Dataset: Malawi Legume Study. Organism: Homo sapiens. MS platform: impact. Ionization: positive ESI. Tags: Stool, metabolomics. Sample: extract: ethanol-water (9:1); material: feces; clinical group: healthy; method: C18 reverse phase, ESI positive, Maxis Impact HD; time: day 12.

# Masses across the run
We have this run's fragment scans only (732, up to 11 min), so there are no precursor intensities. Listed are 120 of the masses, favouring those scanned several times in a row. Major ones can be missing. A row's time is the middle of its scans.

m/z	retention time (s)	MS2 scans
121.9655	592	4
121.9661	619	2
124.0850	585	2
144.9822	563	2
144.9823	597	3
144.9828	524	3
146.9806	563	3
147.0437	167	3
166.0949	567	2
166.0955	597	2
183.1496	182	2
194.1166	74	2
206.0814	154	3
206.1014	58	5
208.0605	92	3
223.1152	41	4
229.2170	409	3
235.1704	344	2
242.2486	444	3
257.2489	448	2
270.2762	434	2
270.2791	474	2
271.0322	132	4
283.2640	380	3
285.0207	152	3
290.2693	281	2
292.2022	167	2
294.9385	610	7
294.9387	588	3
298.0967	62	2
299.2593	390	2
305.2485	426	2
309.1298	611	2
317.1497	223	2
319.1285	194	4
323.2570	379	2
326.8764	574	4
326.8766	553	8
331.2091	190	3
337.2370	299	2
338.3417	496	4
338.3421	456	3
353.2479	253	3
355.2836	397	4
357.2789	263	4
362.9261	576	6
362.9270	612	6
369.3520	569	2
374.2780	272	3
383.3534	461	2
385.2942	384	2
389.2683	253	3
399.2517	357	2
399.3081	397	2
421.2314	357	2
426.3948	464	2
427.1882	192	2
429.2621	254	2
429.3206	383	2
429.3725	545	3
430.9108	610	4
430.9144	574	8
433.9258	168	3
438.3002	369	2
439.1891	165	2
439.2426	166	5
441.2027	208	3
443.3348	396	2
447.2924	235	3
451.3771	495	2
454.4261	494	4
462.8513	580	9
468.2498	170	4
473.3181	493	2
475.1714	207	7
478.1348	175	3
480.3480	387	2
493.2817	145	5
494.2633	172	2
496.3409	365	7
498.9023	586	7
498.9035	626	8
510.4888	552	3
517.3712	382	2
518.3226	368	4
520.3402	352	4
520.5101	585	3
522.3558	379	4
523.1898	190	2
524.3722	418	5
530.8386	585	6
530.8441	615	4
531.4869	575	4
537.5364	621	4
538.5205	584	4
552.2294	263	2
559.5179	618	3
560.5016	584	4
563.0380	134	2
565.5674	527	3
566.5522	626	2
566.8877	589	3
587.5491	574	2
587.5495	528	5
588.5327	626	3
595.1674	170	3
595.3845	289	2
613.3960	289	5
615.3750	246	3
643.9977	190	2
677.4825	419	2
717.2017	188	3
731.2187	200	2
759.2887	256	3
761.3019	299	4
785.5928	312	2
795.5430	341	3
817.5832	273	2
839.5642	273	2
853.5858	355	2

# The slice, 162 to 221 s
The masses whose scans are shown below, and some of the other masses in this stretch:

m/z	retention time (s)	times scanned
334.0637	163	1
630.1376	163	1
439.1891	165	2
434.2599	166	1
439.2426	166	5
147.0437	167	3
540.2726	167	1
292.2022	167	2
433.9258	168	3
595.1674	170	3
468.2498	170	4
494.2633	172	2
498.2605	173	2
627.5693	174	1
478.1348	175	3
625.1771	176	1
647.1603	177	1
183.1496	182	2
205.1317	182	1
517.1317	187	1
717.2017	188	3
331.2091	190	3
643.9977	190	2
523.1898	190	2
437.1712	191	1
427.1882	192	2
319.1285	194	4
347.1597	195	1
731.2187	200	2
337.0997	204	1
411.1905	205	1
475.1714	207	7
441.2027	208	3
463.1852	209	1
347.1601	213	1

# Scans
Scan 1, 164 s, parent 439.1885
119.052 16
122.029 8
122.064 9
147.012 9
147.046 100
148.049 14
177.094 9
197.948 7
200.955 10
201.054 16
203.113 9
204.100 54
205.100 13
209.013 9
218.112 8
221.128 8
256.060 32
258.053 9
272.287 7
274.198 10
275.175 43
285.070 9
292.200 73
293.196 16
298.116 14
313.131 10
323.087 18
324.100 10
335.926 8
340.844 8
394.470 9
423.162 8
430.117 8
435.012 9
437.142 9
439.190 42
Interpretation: Tentative composition C24H27N2O6+. This scan alone may not settle the call.

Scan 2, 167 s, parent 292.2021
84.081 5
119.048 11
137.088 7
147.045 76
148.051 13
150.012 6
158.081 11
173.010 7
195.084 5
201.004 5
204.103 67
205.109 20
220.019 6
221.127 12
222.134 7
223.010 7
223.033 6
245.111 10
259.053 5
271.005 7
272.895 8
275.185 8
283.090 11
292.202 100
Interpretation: Ion C16H26N3O2+, likely [M+H]+ of C16H25N3O2; structure open.
Ranked candidates for C16H25N3O2 [M+H]+: NCCCCNCCCNC(=O)C=Cc1ccc(O)cc1 (in silico) 8% | p-Coumaroyl spermidine, NCCCNCCCCNC(=O)C=Cc1ccc(O)cc1 8% | NCCCCNCCCNC(=O)C=Cc1cccc(O)c1 (in silico) 4% | none of these 80%
Assigned peaks: 292.202 C16H26N3O2+ precursor | 221.127 C12H17N2O2+ loss of C4H9N | 204.103 C12H14NO2+ loss of C4H12N2 | 147.045 C9H7O2+ | 84.081 C5H10N+

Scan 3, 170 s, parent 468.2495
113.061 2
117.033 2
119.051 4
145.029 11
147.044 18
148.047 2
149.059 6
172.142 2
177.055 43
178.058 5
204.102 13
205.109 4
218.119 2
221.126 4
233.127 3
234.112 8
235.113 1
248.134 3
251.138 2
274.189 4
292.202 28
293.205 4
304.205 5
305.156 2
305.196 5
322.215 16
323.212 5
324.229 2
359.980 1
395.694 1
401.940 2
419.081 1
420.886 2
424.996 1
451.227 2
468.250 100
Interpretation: [M+H]+ of C26H33N3O5; a weak lead is COc1cc(C=CC(=O)NCCCCN(CCCN)C(=O)C=Cc2ccc(O)cc2)ccc1O or something close to it. Class: Cinnamic acids and derivatives.
Ranked candidates for C26H33N3O5 [M+H]+: COc1cc(C=CC(=O)NCCCCN(CCCN)C(=O)C=Cc2ccc(O)cc2)ccc1O 12% | COc1cc(C=CC(=O)NCCCCNCCCNC(=O)C=Cc2ccc(O)cc2)ccc1O 11% | COc1cc(C=CC(=O)N(CCCCN)CCCNC(=O)C=Cc2ccc(O)cc2)ccc1O 10% | COc1cc(C=CC(=O)NCCCNCCCCNC(=O)C=Cc2ccc(O)cc2)ccc1O 5% | none of these 62%
Assigned peaks: 468.250 C26H34N3O5+ precursor | 323.212 C21H27N2O+ | 304.205 C22H26N+ | 292.202 C16H26N3O2+ | 251.138 C13H19N2O3+ | 234.112 C13H16NO3+ | 233.127 C13H17N2O2+ | 218.119 C13H16NO2+ | 204.102 C12H14NO2+ | 177.055 C10H9O3+ | 149.059 C9H9O2+ | 147.044 C9H7O2+ | 145.029 C9H5O2+ | 113.061 C6H9O2+

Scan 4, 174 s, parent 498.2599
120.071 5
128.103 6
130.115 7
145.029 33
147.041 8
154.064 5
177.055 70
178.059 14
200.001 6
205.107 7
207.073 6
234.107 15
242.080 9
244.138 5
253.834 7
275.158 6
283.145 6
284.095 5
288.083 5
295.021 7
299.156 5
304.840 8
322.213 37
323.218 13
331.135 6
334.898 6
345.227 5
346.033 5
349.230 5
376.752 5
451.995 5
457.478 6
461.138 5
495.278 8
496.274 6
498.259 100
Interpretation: Likely Di-feruloyl-spermidine, COc1cc(C=CC(=O)NCCCCNCCCNC(=O)C=Cc2ccc(O)c(OC)c2)ccc1O or a close isomer (C27H35N3O6, [M+H]+).
Ranked candidates for C27H35N3O6 [M+H]+: Di-feruloyl-spermidine, COc1cc(C=CC(=O)NCCCCNCCCNC(=O)C=Cc2ccc(O)c(OC)c2)ccc1O 45% | COc1cc(C=CC(=O)NCCCCN(CCCN)C(=O)C=Cc2ccc(O)c(OC)c2)ccc1O 16% | COc1cc(C=CC(=O)NCCCN(CCCCN)C(=O)C=Cc2ccc(O)c(OC)c2)ccc1O 7% | COc1cc(C=CC(=O)N(CCCCNCCCN)C(=O)C=Cc2ccc(O)c(OC)c2)ccc1O 5% | none of these 27%
Assigned peaks: 498.259 C27H36N3O6+ precursor | 349.230 C23H29N2O+ | 322.213 C17H28N3O3+ | 283.145 C17H19N2O2+ | 275.158 C12H23N2O5+ | 242.080 C14H12NO3+ | 205.107 C9H17O5+ | 177.055 C10H9O3+ | 147.041 C4H7N2O4+ | 145.029 C9H5O2+

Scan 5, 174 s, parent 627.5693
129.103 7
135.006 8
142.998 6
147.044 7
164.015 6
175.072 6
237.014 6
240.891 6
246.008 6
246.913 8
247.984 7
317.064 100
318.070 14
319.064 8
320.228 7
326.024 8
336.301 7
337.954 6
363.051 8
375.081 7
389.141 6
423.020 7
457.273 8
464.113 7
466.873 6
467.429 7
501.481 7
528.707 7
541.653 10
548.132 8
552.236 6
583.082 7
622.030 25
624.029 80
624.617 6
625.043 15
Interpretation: By mass alone: 142.998 C5H3O5+, 129.103 C6H13N2O+.

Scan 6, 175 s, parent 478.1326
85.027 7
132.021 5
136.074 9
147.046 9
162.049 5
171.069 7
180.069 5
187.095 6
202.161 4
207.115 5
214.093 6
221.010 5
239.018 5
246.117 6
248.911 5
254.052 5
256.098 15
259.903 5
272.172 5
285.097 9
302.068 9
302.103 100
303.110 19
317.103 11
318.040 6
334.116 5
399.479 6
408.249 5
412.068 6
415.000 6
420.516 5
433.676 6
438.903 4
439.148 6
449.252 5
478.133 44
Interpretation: Tentative composition C22H24NO11+. This scan alone may not settle the call.
Assigned peaks: 478.133 C22H24NO11+ precursor | 412.068 C20H14NO9+ | 317.103 C17H17O6+ | 302.103 C16H16NO5+ | 302.068 C15H12NO6+ | 285.097 C13H17O7+ | 256.098 C15H14NO3+ | 254.052 C7H12NO9+ | 239.018 C10H7O7+ | 214.093 C6H16NO7+ | 207.115 C16H15+ | 187.095 C9H15O4+ | 85.027 C4H5O2+

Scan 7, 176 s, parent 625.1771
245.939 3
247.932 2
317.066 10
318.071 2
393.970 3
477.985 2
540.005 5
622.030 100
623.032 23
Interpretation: Composition C28H33O16+; not identified further. Much of the strong signal is not assigned to this ion.

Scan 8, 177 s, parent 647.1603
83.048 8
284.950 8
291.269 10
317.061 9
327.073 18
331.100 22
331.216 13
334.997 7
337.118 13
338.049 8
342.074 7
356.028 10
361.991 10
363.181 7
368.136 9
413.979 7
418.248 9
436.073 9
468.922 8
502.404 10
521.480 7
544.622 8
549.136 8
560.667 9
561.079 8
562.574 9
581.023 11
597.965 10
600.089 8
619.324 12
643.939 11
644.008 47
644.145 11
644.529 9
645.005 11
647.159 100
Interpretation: Tentative composition C28H32NaO16+.

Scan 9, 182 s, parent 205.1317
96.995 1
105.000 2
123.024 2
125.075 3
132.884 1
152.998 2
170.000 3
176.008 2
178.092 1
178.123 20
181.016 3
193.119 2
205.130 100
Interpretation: Composition C10H18N2NaO+; not identified further. This scan alone may not settle the call.

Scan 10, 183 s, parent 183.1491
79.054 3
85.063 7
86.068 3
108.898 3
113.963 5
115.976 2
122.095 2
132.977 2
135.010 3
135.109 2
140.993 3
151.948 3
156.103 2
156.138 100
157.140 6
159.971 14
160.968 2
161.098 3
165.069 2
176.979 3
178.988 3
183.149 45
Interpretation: Ion C10H19N2O+, likely [M+H]+ of C10H18N2O; structure open. This scan alone may not settle the call.
Assigned peaks: 183.149 C10H19N2O+ precursor | 156.138 C9H18NO+ loss of HCN

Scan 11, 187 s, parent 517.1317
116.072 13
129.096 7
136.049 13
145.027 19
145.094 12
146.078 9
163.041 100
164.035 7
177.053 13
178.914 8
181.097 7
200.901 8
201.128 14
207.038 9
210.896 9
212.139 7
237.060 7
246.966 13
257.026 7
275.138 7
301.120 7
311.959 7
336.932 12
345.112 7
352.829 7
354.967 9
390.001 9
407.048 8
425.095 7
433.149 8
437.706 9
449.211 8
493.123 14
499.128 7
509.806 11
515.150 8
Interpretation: Composition C25H25O12+; not identified further. This scan alone may not settle the call. Much of the strong signal is not assigned to this ion.

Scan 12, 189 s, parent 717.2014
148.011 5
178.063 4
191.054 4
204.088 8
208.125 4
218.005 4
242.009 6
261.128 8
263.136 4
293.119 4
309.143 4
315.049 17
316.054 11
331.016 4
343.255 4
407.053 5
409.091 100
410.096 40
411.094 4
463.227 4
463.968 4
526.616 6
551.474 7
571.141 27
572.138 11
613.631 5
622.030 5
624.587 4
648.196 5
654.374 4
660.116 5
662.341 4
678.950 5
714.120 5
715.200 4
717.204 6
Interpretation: Tentative composition C32H38NaO17+.
Assigned peaks: 571.141 C26H28NaO13+ | 261.128 C19H17O+ | 191.054 C5H12NaO6+

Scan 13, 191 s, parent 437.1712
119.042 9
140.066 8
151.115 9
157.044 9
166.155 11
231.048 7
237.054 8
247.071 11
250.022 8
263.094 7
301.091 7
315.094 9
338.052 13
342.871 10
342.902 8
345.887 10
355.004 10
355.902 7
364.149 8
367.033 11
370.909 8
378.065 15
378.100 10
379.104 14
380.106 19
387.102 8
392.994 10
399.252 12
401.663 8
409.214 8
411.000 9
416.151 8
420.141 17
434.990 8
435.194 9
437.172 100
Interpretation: Tentative composition C24H25N2O6+. This scan alone may not settle the call.

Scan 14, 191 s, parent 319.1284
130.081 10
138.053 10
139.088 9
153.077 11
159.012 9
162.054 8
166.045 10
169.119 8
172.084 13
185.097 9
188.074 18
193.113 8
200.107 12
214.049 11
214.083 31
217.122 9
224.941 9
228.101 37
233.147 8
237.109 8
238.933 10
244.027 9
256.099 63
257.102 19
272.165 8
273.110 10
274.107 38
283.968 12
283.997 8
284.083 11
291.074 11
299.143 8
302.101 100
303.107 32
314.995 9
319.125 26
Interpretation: Tentative composition C16H19N2O5+. This scan alone may not settle the call.
Assigned peaks: 319.125 C16H19N2O5+ precursor | 302.101 C16H16NO5+ loss of NH3 | 274.107 C15H16NO4+ loss of CH3NO | 256.099 C15H14NO3+ loss of CH5NO2 | 228.101 C14H14NO2+ loss of C2H5NO3 | 217.122 C14H17O2+ | 214.049 C12H8NO3+ | 200.107 C13H14NO+ | 185.097 C13H13O+ | 162.054 C9H8NO2+ | 139.088 C7H11N2O+

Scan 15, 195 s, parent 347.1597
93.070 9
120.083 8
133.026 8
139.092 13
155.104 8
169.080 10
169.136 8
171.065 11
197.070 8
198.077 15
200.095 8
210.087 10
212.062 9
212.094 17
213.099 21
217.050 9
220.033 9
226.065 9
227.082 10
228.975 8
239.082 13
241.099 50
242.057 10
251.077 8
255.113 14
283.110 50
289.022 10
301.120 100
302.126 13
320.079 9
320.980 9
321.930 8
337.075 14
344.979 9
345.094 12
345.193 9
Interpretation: Tentative composition C18H23N2O5+. This scan alone may not settle the call.
Assigned peaks: 301.120 C16H17N2O4+ loss of C2H6O | 283.110 C16H15N2O3+ | 255.113 C15H15N2O2+ loss of C3H8O3 | 241.099 C14H13N2O2+ | 227.082 C13H11N2O2+ | 217.050 C12H9O4+ | 198.077 C9H12NO4+ | 197.070 C12H9N2O+ | 171.065 C8H11O4+ | 93.070 C7H9+

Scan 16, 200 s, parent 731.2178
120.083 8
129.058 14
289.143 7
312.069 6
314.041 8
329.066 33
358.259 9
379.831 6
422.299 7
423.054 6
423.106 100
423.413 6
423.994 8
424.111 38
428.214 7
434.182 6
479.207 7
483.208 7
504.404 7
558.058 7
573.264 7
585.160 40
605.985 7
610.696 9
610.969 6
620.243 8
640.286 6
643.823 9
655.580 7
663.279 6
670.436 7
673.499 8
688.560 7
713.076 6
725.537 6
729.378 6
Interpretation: Tentative composition C33H40NaO17+.

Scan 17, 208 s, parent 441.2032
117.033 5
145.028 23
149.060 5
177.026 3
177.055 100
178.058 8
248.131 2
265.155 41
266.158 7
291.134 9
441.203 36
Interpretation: [M+H]+ of Diferuloyl putrescine (C24H28N2O6); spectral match. COc1cc(C=CC(=O)NCCCCNC(=O)C=Cc2ccc(O)c(OC)c2)ccc1O. Compound class: Benzenoids / Phenols.
Assigned peaks: 441.203 C24H29N2O6+ precursor | 291.134 C15H19N2O4+ from *C(=O)NCCCCNC(=O)C=Cc1ccc(O)c(OC)c1 | 265.155 C14H21N2O3+ from *NCCCCNC(=O)C=Cc1ccc(O)c(OC)c1 | 177.055 C10H9O3+ feruloyl acylium | 149.060 C9H9O2+ from *C=Cc1ccc(O)c(OC)c1 | 145.028 C9H5O2+ | 117.033 C8H5O+

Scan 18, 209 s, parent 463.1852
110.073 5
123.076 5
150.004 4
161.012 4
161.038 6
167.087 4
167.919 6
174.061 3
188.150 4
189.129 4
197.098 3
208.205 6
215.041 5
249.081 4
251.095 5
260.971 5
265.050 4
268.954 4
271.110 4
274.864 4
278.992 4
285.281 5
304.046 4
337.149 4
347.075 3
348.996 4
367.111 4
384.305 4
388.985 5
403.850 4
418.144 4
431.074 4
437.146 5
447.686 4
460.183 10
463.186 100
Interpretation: Comes out with scan 17, and the two masses fit one molecule, C24H28N2O6, as [M+H]+ there and [M+Na]+ here. That would make the ion C24H28N2NaO6+.

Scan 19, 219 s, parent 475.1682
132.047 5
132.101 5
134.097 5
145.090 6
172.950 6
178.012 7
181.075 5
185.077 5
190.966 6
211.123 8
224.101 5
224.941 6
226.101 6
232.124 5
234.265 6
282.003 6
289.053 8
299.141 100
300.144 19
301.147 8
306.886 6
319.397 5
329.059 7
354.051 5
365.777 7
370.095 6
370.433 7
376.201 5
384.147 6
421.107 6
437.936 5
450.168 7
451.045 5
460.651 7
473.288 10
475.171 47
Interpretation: Ranked ion formulas (unconfirmed): C18H27N4O11+, score 0.08.

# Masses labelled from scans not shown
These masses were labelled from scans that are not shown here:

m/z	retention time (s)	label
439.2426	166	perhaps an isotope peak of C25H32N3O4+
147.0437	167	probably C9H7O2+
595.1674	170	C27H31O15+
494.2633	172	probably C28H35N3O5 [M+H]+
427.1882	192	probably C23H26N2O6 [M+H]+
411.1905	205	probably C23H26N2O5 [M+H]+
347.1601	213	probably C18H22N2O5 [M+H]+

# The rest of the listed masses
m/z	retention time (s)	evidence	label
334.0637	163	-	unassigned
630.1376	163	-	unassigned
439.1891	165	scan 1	tentatively C24H27N2O6+
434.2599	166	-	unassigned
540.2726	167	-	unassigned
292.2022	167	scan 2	probably C16H25N3O2 [M+H]+
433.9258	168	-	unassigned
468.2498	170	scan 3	tentatively COc1cc(C=CC(=O)NCCCCN(CCCN)C(=O)C=Cc2ccc(O)cc2)ccc1O or an isomer, C26H33N3O5 [M+H]+
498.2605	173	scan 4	likely Di-feruloyl-spermidine or an isomer, C27H35N3O6 [M+H]+
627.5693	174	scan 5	unassigned
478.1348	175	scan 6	tentatively C22H24NO11+
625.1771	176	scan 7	probably C28H33O16+ (the spectrum may be mixed)
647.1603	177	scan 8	tentatively C28H32NaO16+
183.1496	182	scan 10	probably C10H18N2O [M+H]+
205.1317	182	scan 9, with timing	probably [M+Na]+ of the molecule that gives 183.1496 (C10H18N2O)
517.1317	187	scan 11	probably C25H25O12+ (the spectrum may be mixed)
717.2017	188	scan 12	tentatively C32H38NaO17+
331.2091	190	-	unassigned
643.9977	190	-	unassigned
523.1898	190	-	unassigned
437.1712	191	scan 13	tentatively C24H25N2O6+
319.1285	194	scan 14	tentatively C16H19N2O5+
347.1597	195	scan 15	tentatively C18H23N2O5+
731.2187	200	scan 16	tentatively C33H40NaO17+
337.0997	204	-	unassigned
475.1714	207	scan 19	unassigned
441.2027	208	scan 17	putatively Diferuloyl putrescine, C24H28N2O6 [M+H]+
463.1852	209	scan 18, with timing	probably [M+Na]+ of the molecule that gives 441.2027 (putatively Diferuloyl putrescine)

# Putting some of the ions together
- At 182 s, 2 masses probably come from one molecule, C10H18N2O: 183.1496 [M+H]+ and 205.1317 [M+Na]+.
- At 208 s, 2 masses probably come from one molecule, putatively Diferuloyl putrescine (C24H28N2O6): 441.2027 [M+H]+ and 463.1852 [M+Na]+.